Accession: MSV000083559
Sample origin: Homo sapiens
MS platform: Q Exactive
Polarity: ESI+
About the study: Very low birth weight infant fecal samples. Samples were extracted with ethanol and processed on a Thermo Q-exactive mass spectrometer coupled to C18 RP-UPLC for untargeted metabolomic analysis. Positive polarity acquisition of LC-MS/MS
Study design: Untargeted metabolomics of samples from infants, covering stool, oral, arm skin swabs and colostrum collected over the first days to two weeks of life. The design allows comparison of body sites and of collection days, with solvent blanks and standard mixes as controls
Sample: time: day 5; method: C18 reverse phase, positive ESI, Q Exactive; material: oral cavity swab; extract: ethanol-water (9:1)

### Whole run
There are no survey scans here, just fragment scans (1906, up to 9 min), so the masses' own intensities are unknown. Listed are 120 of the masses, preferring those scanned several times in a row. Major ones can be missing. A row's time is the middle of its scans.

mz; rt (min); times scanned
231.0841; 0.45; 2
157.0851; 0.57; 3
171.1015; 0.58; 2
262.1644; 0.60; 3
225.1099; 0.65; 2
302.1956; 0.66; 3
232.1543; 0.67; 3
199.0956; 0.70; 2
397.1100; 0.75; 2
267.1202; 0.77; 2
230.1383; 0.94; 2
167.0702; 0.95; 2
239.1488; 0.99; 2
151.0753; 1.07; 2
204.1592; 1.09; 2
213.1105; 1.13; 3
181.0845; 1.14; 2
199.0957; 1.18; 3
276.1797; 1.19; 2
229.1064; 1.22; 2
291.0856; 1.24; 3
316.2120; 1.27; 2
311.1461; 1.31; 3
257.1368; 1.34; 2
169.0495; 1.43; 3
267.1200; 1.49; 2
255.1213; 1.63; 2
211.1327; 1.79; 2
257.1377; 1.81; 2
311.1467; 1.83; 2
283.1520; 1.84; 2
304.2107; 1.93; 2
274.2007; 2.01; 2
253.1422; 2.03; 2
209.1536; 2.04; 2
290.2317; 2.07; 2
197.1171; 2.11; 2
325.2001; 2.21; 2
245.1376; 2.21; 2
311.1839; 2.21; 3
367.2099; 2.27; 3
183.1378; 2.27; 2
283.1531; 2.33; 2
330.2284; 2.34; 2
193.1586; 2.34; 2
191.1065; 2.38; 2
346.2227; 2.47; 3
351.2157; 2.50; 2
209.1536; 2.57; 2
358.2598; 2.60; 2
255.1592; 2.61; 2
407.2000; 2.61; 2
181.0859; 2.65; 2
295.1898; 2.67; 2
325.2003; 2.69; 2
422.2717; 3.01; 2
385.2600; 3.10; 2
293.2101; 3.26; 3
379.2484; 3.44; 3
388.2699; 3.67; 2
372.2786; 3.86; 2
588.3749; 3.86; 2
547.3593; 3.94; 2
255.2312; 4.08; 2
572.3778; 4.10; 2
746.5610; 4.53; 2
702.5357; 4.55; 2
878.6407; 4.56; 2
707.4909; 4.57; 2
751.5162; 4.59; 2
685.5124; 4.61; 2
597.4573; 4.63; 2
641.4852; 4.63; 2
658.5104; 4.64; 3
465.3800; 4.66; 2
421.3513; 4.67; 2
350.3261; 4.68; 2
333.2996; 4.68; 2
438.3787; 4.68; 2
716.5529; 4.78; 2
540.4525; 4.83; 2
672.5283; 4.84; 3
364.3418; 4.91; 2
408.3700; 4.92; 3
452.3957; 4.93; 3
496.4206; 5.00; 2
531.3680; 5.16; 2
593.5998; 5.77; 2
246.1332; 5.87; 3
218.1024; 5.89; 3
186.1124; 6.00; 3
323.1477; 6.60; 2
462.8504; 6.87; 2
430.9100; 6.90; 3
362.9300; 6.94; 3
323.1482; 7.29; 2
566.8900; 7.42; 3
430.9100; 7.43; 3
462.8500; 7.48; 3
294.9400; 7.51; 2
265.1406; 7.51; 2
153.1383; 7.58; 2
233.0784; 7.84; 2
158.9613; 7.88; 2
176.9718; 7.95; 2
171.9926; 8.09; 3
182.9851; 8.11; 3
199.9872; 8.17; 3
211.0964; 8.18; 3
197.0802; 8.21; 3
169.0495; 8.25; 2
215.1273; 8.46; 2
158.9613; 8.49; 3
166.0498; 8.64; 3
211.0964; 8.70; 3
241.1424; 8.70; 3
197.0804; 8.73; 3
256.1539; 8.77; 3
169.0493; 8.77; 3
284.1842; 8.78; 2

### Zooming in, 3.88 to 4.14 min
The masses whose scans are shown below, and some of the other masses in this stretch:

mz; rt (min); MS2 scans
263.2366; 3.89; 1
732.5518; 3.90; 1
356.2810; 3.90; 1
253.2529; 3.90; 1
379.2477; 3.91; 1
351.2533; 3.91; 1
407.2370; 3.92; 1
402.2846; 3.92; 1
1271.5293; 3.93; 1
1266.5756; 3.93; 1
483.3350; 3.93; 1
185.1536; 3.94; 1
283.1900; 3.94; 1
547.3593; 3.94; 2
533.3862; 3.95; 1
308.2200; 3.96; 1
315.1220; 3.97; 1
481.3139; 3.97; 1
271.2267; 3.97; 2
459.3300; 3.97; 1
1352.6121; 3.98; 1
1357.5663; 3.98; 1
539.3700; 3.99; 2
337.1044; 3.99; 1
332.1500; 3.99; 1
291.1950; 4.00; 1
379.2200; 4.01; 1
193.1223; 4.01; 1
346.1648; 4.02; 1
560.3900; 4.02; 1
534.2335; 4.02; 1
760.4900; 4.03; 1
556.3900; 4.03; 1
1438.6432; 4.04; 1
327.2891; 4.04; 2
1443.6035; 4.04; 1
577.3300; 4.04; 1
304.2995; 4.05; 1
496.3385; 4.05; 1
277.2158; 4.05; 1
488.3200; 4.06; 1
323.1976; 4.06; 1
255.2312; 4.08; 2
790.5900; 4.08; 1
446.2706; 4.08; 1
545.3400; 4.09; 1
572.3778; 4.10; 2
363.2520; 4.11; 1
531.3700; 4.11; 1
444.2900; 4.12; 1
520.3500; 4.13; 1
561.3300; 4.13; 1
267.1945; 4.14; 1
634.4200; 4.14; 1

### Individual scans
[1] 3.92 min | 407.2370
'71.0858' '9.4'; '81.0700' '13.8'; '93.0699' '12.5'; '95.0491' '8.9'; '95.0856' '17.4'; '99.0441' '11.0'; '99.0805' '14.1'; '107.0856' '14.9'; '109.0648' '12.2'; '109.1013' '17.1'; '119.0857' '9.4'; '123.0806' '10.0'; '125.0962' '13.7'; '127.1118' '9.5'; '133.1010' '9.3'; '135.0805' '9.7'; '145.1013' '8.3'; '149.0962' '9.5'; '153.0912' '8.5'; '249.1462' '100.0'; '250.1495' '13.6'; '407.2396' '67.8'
By mass alone: 149.0962 C10H13O+, 145.1013 C11H13+, 133.1010 C10H13+, 119.0857 C9H11+, 109.1013 C8H13+, 107.0856 C8H11+, 99.0805 C6H11O+, 95.0856 C7H11+, 93.0699 C7H9+, 81.0700 C6H9+, 71.0858 C5H11+.

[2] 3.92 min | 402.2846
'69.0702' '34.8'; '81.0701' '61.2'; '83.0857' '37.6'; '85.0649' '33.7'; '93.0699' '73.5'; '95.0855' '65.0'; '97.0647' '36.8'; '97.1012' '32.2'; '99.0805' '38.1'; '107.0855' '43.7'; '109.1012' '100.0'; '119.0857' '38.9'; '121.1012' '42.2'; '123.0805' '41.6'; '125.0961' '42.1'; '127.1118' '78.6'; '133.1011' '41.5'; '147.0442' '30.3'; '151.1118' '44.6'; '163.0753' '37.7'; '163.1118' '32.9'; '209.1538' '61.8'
C21H40NO6+; most likely C21H36O6 as [M+NH4]+. No structure assigned. Estimated probability 0.82.
Structure candidates for C21H36O6 [M+NH4]+, most likely first:
  14% CCC1OC(=O)C(C)C(=O)C(C)C(O)C(C)CC(C)C(=O)C(C)C(O)C1C
  9% CCCC1OC(=O)C(C)C(O)C(C)C(=O)C(C)CCC(=O)C(C)C(O)C1C
  77% none of these
Peaks:
  m/z 209.1538 C13H21O2+ loss of C8H19NO4
  m/z 163.1118 C11H15O+
  m/z 163.0753 C10H11O2+
  m/z 151.1118 C10H15O+
  m/z 147.0442 C9H7O2+
  m/z 133.1011 C10H13+
  m/z 127.1118 C8H15O+
  m/z 119.0857 C9H11+
  m/z 109.1012 C8H13+
  m/z 107.0855 C8H11+
  m/z 99.0805 C6H11O+
  m/z 97.1012 C7H13+
  m/z 97.0647 C6H9O+
  m/z 95.0855 C7H11+
  m/z 93.0699 C7H9+
  m/z 85.0649 C5H9O+
  m/z 83.0857 C6H11+
  m/z 81.0701 C6H9+
  m/z 69.0702 C5H9+

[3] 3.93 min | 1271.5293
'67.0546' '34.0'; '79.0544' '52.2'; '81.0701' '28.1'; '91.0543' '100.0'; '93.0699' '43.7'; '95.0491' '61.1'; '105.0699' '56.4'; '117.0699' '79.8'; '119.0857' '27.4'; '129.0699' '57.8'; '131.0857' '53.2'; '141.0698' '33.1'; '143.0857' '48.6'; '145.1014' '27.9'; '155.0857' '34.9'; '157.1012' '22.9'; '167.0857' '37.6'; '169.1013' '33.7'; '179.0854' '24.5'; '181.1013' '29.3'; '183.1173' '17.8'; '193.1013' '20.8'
By mass alone: 169.1013 C13H13+, 157.1012 C12H13+, 155.0857 C12H11+, 145.1014 C11H13+, 143.0857 C11H11+, 141.0698 C11H9+, 131.0857 C10H11+, 129.0699 C10H9+, 119.0857 C9H11+, 117.0699 C9H9+, 105.0699 C8H9+, 93.0699 C7H9+, 91.0543 C7H7+, 81.0701 C6H9+, 79.0544 C6H7+, 67.0546 C5H7+. Often a marker: 91.0543 (benzyl or tropylium); isomers are possible.

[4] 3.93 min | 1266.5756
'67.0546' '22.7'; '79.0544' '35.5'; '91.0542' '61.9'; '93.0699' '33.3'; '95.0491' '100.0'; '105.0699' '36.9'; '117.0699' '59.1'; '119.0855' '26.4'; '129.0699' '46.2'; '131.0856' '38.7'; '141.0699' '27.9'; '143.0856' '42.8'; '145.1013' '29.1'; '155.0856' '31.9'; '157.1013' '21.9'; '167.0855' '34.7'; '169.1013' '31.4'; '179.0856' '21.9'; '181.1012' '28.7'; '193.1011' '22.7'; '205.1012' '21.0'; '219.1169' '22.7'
By mass alone: 169.1013 C13H13+, 157.1013 C12H13+, 155.0856 C12H11+, 145.1013 C11H13+, 143.0856 C11H11+, 141.0699 C11H9+, 131.0856 C10H11+, 129.0699 C10H9+, 119.0855 C9H11+, 117.0699 C9H9+, 105.0699 C8H9+, 93.0699 C7H9+, 91.0542 C7H7+, 79.0544 C6H7+, 67.0546 C5H7+. Often a marker: 91.0542 (benzyl or tropylium); isomers are possible.

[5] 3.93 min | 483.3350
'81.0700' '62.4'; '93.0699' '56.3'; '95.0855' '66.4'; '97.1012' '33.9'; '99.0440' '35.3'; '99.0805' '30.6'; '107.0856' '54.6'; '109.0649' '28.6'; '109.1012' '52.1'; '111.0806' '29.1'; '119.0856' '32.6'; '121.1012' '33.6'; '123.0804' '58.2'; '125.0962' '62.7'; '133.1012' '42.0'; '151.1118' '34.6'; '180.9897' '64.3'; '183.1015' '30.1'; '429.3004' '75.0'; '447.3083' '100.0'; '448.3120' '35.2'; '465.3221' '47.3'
By mass alone: 133.1012 C10H13+, 119.0856 C9H11+, 111.0806 C7H11O+, 109.1012 C8H13+, 109.0649 C7H9O+, 107.0856 C8H11+, 97.1012 C7H13+, 95.0855 C7H11+, 93.0699 C7H9+, 81.0700 C6H9+.

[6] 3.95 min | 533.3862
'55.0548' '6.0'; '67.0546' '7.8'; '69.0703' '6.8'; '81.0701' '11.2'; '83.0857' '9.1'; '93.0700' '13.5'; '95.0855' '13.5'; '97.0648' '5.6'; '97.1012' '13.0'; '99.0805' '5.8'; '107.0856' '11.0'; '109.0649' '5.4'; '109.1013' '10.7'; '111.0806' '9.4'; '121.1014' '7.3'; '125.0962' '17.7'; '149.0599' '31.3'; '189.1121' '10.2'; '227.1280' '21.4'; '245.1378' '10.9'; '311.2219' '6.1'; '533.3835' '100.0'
Ion formula probably C32H53O6+. Another ion of the same compound would help confirm this. Estimated probability 0.51.
Peaks:
  m/z 533.3835 precursor
  m/z 311.2219 C18H31O4+
  m/z 245.1378 C12H21O5+
  m/z 227.1280 C12H19O4+
  m/z 189.1121 C9H17O4+
  m/z 149.0599 C9H9O2+
  m/z 111.0806 C7H11O+
  m/z 109.1013 C8H13+
  m/z 109.0649 C7H9O+
  m/z 107.0856 C8H11+
  m/z 99.0805 C6H11O+
  m/z 97.1012 C7H13+
  m/z 97.0648 C6H9O+
  m/z 95.0855 C7H11+
  m/z 93.0700 C7H9+
  m/z 83.0857 C6H11+
  m/z 81.0701 C6H9+
  m/z 69.0703 C5H9+
  m/z 67.0546 C5H7+
  m/z 55.0548 C4H7+

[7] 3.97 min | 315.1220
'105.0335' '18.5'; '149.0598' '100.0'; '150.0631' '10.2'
[M+H]+ of C18H18O5, probably Diethylene glycol dibenzoate, O=C(OCCOCCOC(=O)c1ccccc1)c1ccccc1. Estimated probability 0.84.
Structure candidates for C18H18O5 [M+H]+, most likely first:
  84% Diethylene glycol dibenzoate, O=C(OCCOCCOC(=O)c1ccccc1)c1ccccc1
  16% none of these
Peaks:
  m/z 149.0598 C9H9O2+ (piece *CCOC(=O)c1ccccc1)
  m/z 105.0335 C7H5O+ benzoyl

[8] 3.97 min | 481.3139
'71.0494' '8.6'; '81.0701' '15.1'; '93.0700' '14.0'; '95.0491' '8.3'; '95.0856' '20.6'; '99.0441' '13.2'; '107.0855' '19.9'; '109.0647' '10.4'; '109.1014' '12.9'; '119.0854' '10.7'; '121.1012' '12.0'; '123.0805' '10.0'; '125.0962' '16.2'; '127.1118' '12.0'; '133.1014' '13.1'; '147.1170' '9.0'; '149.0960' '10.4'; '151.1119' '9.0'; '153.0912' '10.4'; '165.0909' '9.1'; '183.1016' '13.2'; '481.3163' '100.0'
The ion is C27H45O7+. A better scan would help confirm this. Estimated probability 0.94.
Peaks:
  m/z 481.3163 precursor
  m/z 183.1016 C10H15O3+
  m/z 165.0909 C10H13O2+
  m/z 153.0912 C9H13O2+
  m/z 151.1119 C10H15O+
  m/z 149.0960 C10H13O+
  m/z 147.1170 C11H15+
  m/z 133.1014 C10H13+
  m/z 127.1118 C8H15O+
  m/z 119.0854 C9H11+
  m/z 109.1014 C8H13+
  m/z 109.0647 C7H9O+
  m/z 107.0855 C8H11+
  m/z 99.0441 C5H7O2+
  m/z 95.0856 C7H11+
  m/z 95.0491 C6H7O+
  m/z 93.0700 C7H9+
  m/z 81.0701 C6H9+
  m/z 71.0494 C4H7O+

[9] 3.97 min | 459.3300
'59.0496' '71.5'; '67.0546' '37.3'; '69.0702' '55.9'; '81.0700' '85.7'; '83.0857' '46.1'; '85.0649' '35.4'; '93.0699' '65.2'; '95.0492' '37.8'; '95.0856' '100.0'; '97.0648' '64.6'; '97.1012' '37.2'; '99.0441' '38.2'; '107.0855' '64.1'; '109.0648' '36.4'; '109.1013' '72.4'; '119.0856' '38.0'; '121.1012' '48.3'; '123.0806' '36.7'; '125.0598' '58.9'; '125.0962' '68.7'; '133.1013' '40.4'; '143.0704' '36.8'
By mass alone: 143.0704 C7H11O3+, 133.1013 C10H13+, 119.0856 C9H11+, 109.1013 C8H13+, 107.0855 C8H11+, 97.1012 C7H13+, 95.0856 C7H11+, 93.0699 C7H9+, 83.0857 C6H11+, 81.0700 C6H9+, 69.0702 C5H9+, 67.0546 C5H7+, 59.0496 C3H7O+. Ranked ion formulas (unconfirmed): C25H47O7+, score 0.47.

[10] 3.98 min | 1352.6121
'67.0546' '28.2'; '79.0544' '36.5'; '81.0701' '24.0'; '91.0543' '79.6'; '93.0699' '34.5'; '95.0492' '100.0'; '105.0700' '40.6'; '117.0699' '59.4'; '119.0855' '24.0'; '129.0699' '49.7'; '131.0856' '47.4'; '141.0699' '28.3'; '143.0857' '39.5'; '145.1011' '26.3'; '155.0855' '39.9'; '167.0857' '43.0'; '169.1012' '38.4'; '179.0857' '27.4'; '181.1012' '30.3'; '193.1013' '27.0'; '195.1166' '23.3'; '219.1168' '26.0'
By mass alone: 169.1012 C13H13+, 155.0855 C12H11+, 145.1011 C11H13+, 143.0857 C11H11+, 141.0699 C11H9+, 131.0856 C10H11+, 129.0699 C10H9+, 119.0855 C9H11+, 117.0699 C9H9+, 105.0700 C8H9+, 93.0699 C7H9+, 91.0543 C7H7+, 81.0701 C6H9+, 79.0544 C6H7+, 67.0546 C5H7+. Often a marker: 91.0543 (benzyl or tropylium); isomers are possible.

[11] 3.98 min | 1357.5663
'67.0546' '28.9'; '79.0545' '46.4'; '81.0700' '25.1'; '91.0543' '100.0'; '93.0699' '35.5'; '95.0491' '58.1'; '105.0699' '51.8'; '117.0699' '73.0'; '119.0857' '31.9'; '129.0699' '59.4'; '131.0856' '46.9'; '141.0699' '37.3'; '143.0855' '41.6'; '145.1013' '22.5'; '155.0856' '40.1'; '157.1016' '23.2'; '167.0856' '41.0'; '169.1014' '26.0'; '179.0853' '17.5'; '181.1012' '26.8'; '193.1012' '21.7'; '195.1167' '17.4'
By mass alone: 169.1014 C13H13+, 157.1016 C12H13+, 155.0856 C12H11+, 145.1013 C11H13+, 143.0855 C11H11+, 141.0699 C11H9+, 131.0856 C10H11+, 129.0699 C10H9+, 119.0857 C9H11+, 117.0699 C9H9+, 105.0699 C8H9+, 93.0699 C7H9+, 91.0543 C7H7+, 81.0700 C6H9+, 79.0545 C6H7+, 67.0546 C5H7+. Often a marker: 91.0543 (benzyl or tropylium); isomers are possible.

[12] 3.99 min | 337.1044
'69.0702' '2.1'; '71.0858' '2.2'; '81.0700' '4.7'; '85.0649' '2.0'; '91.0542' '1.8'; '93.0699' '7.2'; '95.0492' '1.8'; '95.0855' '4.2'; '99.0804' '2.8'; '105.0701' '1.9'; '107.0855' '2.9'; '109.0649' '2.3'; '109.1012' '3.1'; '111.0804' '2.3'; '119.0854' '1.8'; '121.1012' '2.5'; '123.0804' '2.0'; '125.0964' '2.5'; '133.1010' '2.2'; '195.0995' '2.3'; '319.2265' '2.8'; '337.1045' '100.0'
C18H18NaO5+; most likely C18H18O5 as [M+Na]+. No structure assigned. Estimated probability 0.77.
Peaks:
  m/z 337.1045 precursor
  m/z 133.1010 C10H13+
  m/z 119.0854 C9H11+
  m/z 111.0804 C7H11O+
  m/z 109.1012 C8H13+
  m/z 109.0649 C7H9O+
  m/z 107.0855 C8H11+
  m/z 105.0701 C8H9+
  m/z 99.0804 C6H11O+
  m/z 95.0855 C7H11+
  m/z 95.0492 C6H7O+
  m/z 93.0699 C7H9+
  m/z 91.0542 C7H7+
  m/z 85.0649 C5H9O+
  m/z 81.0700 C6H9+
  m/z 71.0858 C5H11+
  m/z 69.0702 C5H9+

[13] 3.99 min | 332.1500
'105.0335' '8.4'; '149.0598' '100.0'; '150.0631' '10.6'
Appears at about the same time as scan 12, and together they fit one molecule, C18H18O5, as [M+Na]+ there and [M+NH4]+ here. Tentatively Diethylene glycol dibenzoate, O=C(OCCOCCOC(=O)c1ccccc1)c1ccccc1 (C18H18O5, [M+NH4]+). Estimated probability 0.70. Likely class: Benzene and substituted derivatives.
Structure candidates for C18H18O5 [M+NH4]+, most likely first:
  70% Diethylene glycol dibenzoate, O=C(OCCOCCOC(=O)c1ccccc1)c1ccccc1
  30% none of these
Peaks:
  m/z 149.0598 C9H9O2+ loss of C9H13NO3
  m/z 105.0335 C7H5O+

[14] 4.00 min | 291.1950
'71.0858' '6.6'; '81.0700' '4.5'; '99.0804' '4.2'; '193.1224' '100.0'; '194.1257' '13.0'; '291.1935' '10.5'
The ion is C18H27O3+. A better scan would help confirm this. Estimated probability 0.96.
Peaks:
  m/z 291.1935 precursor
  m/z 193.1224 C12H17O2+ loss of C6H10O
  m/z 99.0804 C6H11O+ loss of C12H16O2
  m/z 81.0700 C6H9+
  m/z 71.0858 C5H11+

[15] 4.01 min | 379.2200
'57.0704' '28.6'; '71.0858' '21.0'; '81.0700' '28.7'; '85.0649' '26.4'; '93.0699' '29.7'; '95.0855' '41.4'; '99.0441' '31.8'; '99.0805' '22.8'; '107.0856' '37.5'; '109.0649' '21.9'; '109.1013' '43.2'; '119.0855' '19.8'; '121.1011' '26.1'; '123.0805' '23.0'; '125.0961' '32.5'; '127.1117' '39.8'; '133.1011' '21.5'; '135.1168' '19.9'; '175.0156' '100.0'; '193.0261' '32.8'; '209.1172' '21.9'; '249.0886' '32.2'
By mass alone: 135.1168 C10H15+, 133.1011 C10H13+, 119.0855 C9H11+, 109.1013 C8H13+, 109.0649 C7H9O+, 107.0856 C8H11+, 95.0855 C7H11+, 93.0699 C7H9+, 85.0649 C5H9O+, 81.0700 C6H9+, 71.0858 C5H11+, 57.0704 C4H9+.

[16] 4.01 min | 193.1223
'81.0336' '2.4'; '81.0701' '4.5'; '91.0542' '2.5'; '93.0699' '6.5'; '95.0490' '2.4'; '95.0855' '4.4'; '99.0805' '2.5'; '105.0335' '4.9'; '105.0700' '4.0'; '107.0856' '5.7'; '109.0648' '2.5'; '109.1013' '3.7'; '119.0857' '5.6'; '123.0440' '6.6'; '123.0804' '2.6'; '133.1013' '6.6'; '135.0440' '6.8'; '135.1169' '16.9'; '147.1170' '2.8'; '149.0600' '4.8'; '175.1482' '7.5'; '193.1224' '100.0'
C12H17O2+; most likely C12H16O2 as [M+H]+. No structure assigned. Estimated probability 0.80.
Peaks:
  m/z 193.1224 precursor
  m/z 149.0600 C9H9O2+ loss of C3H8
  m/z 147.1170 C11H15+ loss of CH2O2
  m/z 135.1169 C10H15+ loss of C2H2O2
  m/z 135.0440 C8H7O2+ loss of C4H10
  m/z 133.1013 C10H13+ loss of C2H4O2
  m/z 123.0440 C7H7O2+ loss of C5H10
  m/z 119.0857 C9H11+ loss of C3H6O2
  m/z 109.1013 C8H13+ loss of C4H4O2
  m/z 109.0648 C7H9O+ loss of C5H8O
  m/z 107.0856 C8H11+ loss of C4H6O2
  m/z 105.0700 C8H9+ loss of C4H8O2
  m/z 105.0335 C7H5O+ loss of C5H12O
  m/z 99.0805 C6H11O+ loss of C6H6O
  m/z 95.0855 C7H11+ loss of C5H6O2
  m/z 95.0490 C6H7O+ loss of C6H10O
  m/z 93.0699 C7H9+ loss of C5H8O2
  m/z 91.0542 C7H7+ loss of C5H10O2
  m/z 81.0701 C6H9+ loss of C6H8O2
  m/z 81.0336 C5H5O+ loss of C7H12O

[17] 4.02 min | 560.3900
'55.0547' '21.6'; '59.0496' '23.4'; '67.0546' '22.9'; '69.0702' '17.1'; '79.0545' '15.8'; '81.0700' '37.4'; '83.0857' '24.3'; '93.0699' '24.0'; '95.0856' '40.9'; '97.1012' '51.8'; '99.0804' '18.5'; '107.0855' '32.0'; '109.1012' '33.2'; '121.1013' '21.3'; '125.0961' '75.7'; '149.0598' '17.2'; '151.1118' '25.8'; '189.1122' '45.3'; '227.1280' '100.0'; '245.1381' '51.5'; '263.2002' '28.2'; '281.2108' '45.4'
By mass alone: 151.1118 C10H15O+, 109.1012 C8H13+, 107.0855 C8H11+, 97.1012 C7H13+, 95.0856 C7H11+, 93.0699 C7H9+, 83.0857 C6H11+, 81.0700 C6H9+, 79.0545 C6H7+, 69.0702 C5H9+, 67.0546 C5H7+, 59.0496 C3H7O+, 55.0547 C4H7+. Ranked ion formulas (unconfirmed): C28H54N3O8+, score 0.16.

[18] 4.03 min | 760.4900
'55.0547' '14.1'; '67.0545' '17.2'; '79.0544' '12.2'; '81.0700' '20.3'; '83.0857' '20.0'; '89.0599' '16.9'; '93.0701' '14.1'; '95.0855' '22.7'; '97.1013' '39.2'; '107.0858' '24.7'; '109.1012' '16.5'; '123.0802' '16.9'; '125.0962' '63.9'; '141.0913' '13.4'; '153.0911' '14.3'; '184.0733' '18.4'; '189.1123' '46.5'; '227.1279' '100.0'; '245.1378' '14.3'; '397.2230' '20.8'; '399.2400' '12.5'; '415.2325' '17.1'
By mass alone: 141.0913 C8H13O2+, 109.1012 C8H13+, 107.0858 C8H11+, 97.1013 C7H13+, 95.0855 C7H11+, 93.0701 C7H9+, 89.0599 C4H9O2+, 83.0857 C6H11+, 81.0700 C6H9+, 79.0544 C6H7+, 67.0545 C5H7+, 55.0547 C4H7+. Often a marker: 89.0599 (polyethylene glycol unit); isomers are possible.

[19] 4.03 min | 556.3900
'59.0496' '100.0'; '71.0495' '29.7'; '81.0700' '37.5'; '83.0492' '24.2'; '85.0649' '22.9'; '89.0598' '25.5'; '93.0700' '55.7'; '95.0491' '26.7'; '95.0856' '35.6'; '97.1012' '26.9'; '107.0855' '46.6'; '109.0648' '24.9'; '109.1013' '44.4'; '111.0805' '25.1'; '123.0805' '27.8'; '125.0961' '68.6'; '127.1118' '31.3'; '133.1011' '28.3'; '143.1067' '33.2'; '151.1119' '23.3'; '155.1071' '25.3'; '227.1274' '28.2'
By mass alone: 155.1071 C9H15O2+, 151.1119 C10H15O+, 133.1011 C10H13+, 109.1013 C8H13+, 107.0855 C8H11+, 97.1012 C7H13+, 95.0856 C7H11+, 93.0700 C7H9+, 89.0598 C4H9O2+, 85.0649 C5H9O+, 83.0492 C5H7O+, 81.0700 C6H9+, 71.0495 C4H7O+, 59.0496 C3H7O+. Often a marker: 89.0598 (polyethylene glycol unit); isomers are possible.

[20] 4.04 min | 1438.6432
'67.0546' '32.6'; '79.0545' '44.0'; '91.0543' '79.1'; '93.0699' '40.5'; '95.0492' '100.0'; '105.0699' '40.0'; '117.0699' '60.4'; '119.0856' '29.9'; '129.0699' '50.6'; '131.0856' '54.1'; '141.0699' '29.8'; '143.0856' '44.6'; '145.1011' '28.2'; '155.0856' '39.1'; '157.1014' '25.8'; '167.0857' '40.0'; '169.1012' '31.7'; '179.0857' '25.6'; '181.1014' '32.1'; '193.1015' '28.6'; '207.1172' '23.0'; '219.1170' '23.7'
By mass alone: 169.1012 C13H13+, 157.1014 C12H13+, 155.0856 C12H11+, 145.1011 C11H13+, 143.0856 C11H11+, 141.0699 C11H9+, 131.0856 C10H11+, 129.0699 C10H9+, 119.0856 C9H11+, 117.0699 C9H9+, 105.0699 C8H9+, 93.0699 C7H9+, 91.0543 C7H7+, 79.0545 C6H7+, 67.0546 C5H7+. Often a marker: 91.0543 (benzyl or tropylium); isomers are possible.

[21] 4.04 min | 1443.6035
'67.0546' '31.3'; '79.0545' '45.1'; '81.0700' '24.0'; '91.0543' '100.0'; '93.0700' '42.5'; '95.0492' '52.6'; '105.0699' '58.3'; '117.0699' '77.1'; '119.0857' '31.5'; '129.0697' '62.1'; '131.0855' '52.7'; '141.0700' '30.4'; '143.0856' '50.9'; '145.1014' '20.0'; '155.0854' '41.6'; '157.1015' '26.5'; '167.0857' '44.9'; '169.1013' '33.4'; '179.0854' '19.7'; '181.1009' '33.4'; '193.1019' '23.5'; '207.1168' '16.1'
By mass alone: 169.1013 C13H13+, 157.1015 C12H13+, 155.0854 C12H11+, 145.1014 C11H13+, 143.0856 C11H11+, 141.0700 C11H9+, 131.0855 C10H11+, 129.0697 C10H9+, 119.0857 C9H11+, 117.0699 C9H9+, 105.0699 C8H9+, 93.0700 C7H9+, 91.0543 C7H7+, 81.0700 C6H9+, 79.0545 C6H7+, 67.0546 C5H7+. Often a marker: 91.0543 (benzyl or tropylium); isomers are possible.

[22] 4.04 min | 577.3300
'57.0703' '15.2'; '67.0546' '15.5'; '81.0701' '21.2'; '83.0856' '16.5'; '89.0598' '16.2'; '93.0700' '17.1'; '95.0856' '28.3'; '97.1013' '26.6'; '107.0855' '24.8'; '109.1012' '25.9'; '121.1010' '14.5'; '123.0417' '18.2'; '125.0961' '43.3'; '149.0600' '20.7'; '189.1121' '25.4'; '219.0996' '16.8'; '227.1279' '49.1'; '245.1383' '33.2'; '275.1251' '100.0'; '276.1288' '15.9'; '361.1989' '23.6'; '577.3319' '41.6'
By mass alone: 109.1012 C8H13+, 107.0855 C8H11+, 97.1013 C7H13+, 95.0856 C7H11+, 93.0700 C7H9+, 89.0598 C4H9O2+, 83.0856 C6H11+, 81.0701 C6H9+, 67.0546 C5H7+, 57.0703 C4H9+. Often a marker: 89.0598 (polyethylene glycol unit); isomers are possible.

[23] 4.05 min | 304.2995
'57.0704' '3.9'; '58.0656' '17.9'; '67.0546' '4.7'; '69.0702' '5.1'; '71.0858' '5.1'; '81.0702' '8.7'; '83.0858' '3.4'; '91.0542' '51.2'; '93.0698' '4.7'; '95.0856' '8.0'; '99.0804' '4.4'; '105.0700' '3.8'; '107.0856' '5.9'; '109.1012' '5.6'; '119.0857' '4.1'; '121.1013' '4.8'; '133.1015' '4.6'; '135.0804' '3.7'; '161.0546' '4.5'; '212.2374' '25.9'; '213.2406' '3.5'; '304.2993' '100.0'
Likely Benzododecinium, CCCCCCCCCCCC[N+](C)(C)Cc1ccccc1 or a close isomer (C21H38N, [M]+). A better scan would help confirm this. Estimated probability 0.73.
Peaks:
  m/z 304.2993 precursor
  m/z 212.2374 C14H30N+ loss of C7H8
  m/z 133.1015 C10H13+ loss of C11H25N
  m/z 119.0857 C9H11+ loss of C12H27N
  m/z 109.1012 C8H13+ loss of C13H25N
  m/z 107.0856 C8H11+ loss of C13H27N
  m/z 105.0700 C8H9+ loss of C13H29N
  m/z 95.0856 C7H11+
  m/z 93.0698 C7H9+
  m/z 91.0542 C7H7+
  m/z 83.0858 C6H11+
  m/z 81.0702 C6H9+
  m/z 71.0858 C5H11+
  m/z 69.0702 C5H9+
  m/z 67.0546 C5H7+
  m/z 58.0656 C3H8N+
  m/z 57.0704 C4H9+

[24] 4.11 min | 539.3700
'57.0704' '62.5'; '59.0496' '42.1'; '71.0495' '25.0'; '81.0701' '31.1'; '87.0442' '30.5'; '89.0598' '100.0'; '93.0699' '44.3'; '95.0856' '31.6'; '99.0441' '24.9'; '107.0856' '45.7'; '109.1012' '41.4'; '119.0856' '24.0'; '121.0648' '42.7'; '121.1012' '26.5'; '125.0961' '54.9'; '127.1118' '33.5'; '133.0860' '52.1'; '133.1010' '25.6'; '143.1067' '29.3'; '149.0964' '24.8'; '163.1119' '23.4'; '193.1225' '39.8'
By mass alone: 163.1119 C11H15O+, 149.0964 C10H13O+, 133.1010 C10H13+, 119.0856 C9H11+, 109.1012 C8H13+, 107.0856 C8H11+, 95.0856 C7H11+, 93.0699 C7H9+, 89.0598 C4H9O2+, 87.0442 C4H7O2+, 81.0701 C6H9+, 71.0495 C4H7O+, 59.0496 C3H7O+, 57.0704 C4H9+. Often a marker: 89.0598 (polyethylene glycol unit); isomers are possible. Ranked ion formulas (unconfirmed): C27H56O8P+, score 0.21; C29H51N2O7+, score 0.12.

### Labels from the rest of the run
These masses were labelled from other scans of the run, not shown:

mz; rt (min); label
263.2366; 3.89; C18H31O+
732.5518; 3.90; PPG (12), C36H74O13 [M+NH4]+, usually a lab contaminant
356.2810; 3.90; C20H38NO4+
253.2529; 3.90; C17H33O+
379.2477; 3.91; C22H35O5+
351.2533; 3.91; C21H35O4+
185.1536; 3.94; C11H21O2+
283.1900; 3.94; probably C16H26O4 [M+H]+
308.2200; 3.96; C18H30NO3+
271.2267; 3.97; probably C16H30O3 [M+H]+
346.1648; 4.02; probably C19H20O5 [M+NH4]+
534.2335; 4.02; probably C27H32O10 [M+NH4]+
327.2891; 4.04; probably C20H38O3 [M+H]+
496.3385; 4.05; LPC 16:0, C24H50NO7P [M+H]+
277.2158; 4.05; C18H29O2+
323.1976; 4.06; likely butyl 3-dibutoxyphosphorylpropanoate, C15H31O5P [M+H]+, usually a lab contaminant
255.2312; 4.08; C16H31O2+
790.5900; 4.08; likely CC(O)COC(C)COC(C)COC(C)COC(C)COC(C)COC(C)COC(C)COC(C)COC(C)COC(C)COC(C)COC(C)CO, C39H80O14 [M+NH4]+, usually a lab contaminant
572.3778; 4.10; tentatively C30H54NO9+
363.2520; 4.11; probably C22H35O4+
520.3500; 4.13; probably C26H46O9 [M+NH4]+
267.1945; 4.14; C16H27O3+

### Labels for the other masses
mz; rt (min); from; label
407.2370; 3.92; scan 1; unknown
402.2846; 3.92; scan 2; probably C21H36O6 [M+NH4]+
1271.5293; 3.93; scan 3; unknown
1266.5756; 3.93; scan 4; unknown
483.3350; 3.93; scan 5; unknown
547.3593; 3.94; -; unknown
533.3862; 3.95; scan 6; tentatively C32H53O6+
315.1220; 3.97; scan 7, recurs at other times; likely Diethylene glycol dibenzoate, C18H18O5 [M+H]+, usually a lab contaminant (perhaps background, or a peak's tail)
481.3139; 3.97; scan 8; probably C27H45O7+
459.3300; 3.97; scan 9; unknown
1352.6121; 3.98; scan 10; unknown
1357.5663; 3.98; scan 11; unknown
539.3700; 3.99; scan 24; unknown
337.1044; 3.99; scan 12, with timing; probably [M+Na]+ of the molecule that gives 332.1500 (tentatively Diethylene glycol dibenzoate), usually a lab contaminant
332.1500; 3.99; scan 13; tentatively Diethylene glycol dibenzoate, C18H18O5 [M+NH4]+, usually a lab contaminant
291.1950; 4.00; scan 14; probably C18H27O3+
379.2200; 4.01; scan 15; unknown
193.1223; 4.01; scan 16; probably C12H16O2 [M+H]+
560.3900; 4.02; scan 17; unknown
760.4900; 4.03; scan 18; unknown
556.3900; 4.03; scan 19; unknown
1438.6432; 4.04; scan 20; unknown
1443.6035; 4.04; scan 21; unknown
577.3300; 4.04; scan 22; unknown
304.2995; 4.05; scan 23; likely Benzododecinium or an isomer, C21H38N [M]+, usually a lab contaminant
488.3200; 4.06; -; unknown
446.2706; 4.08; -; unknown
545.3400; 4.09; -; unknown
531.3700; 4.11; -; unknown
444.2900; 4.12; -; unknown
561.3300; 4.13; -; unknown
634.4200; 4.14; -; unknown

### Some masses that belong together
- At 3.99 min, 2 masses probably come from one molecule, tentatively Diethylene glycol dibenzoate (C18H18O5), usually a lab contaminant: 332.1500 [M+NH4]+ and 337.1044 [M+Na]+.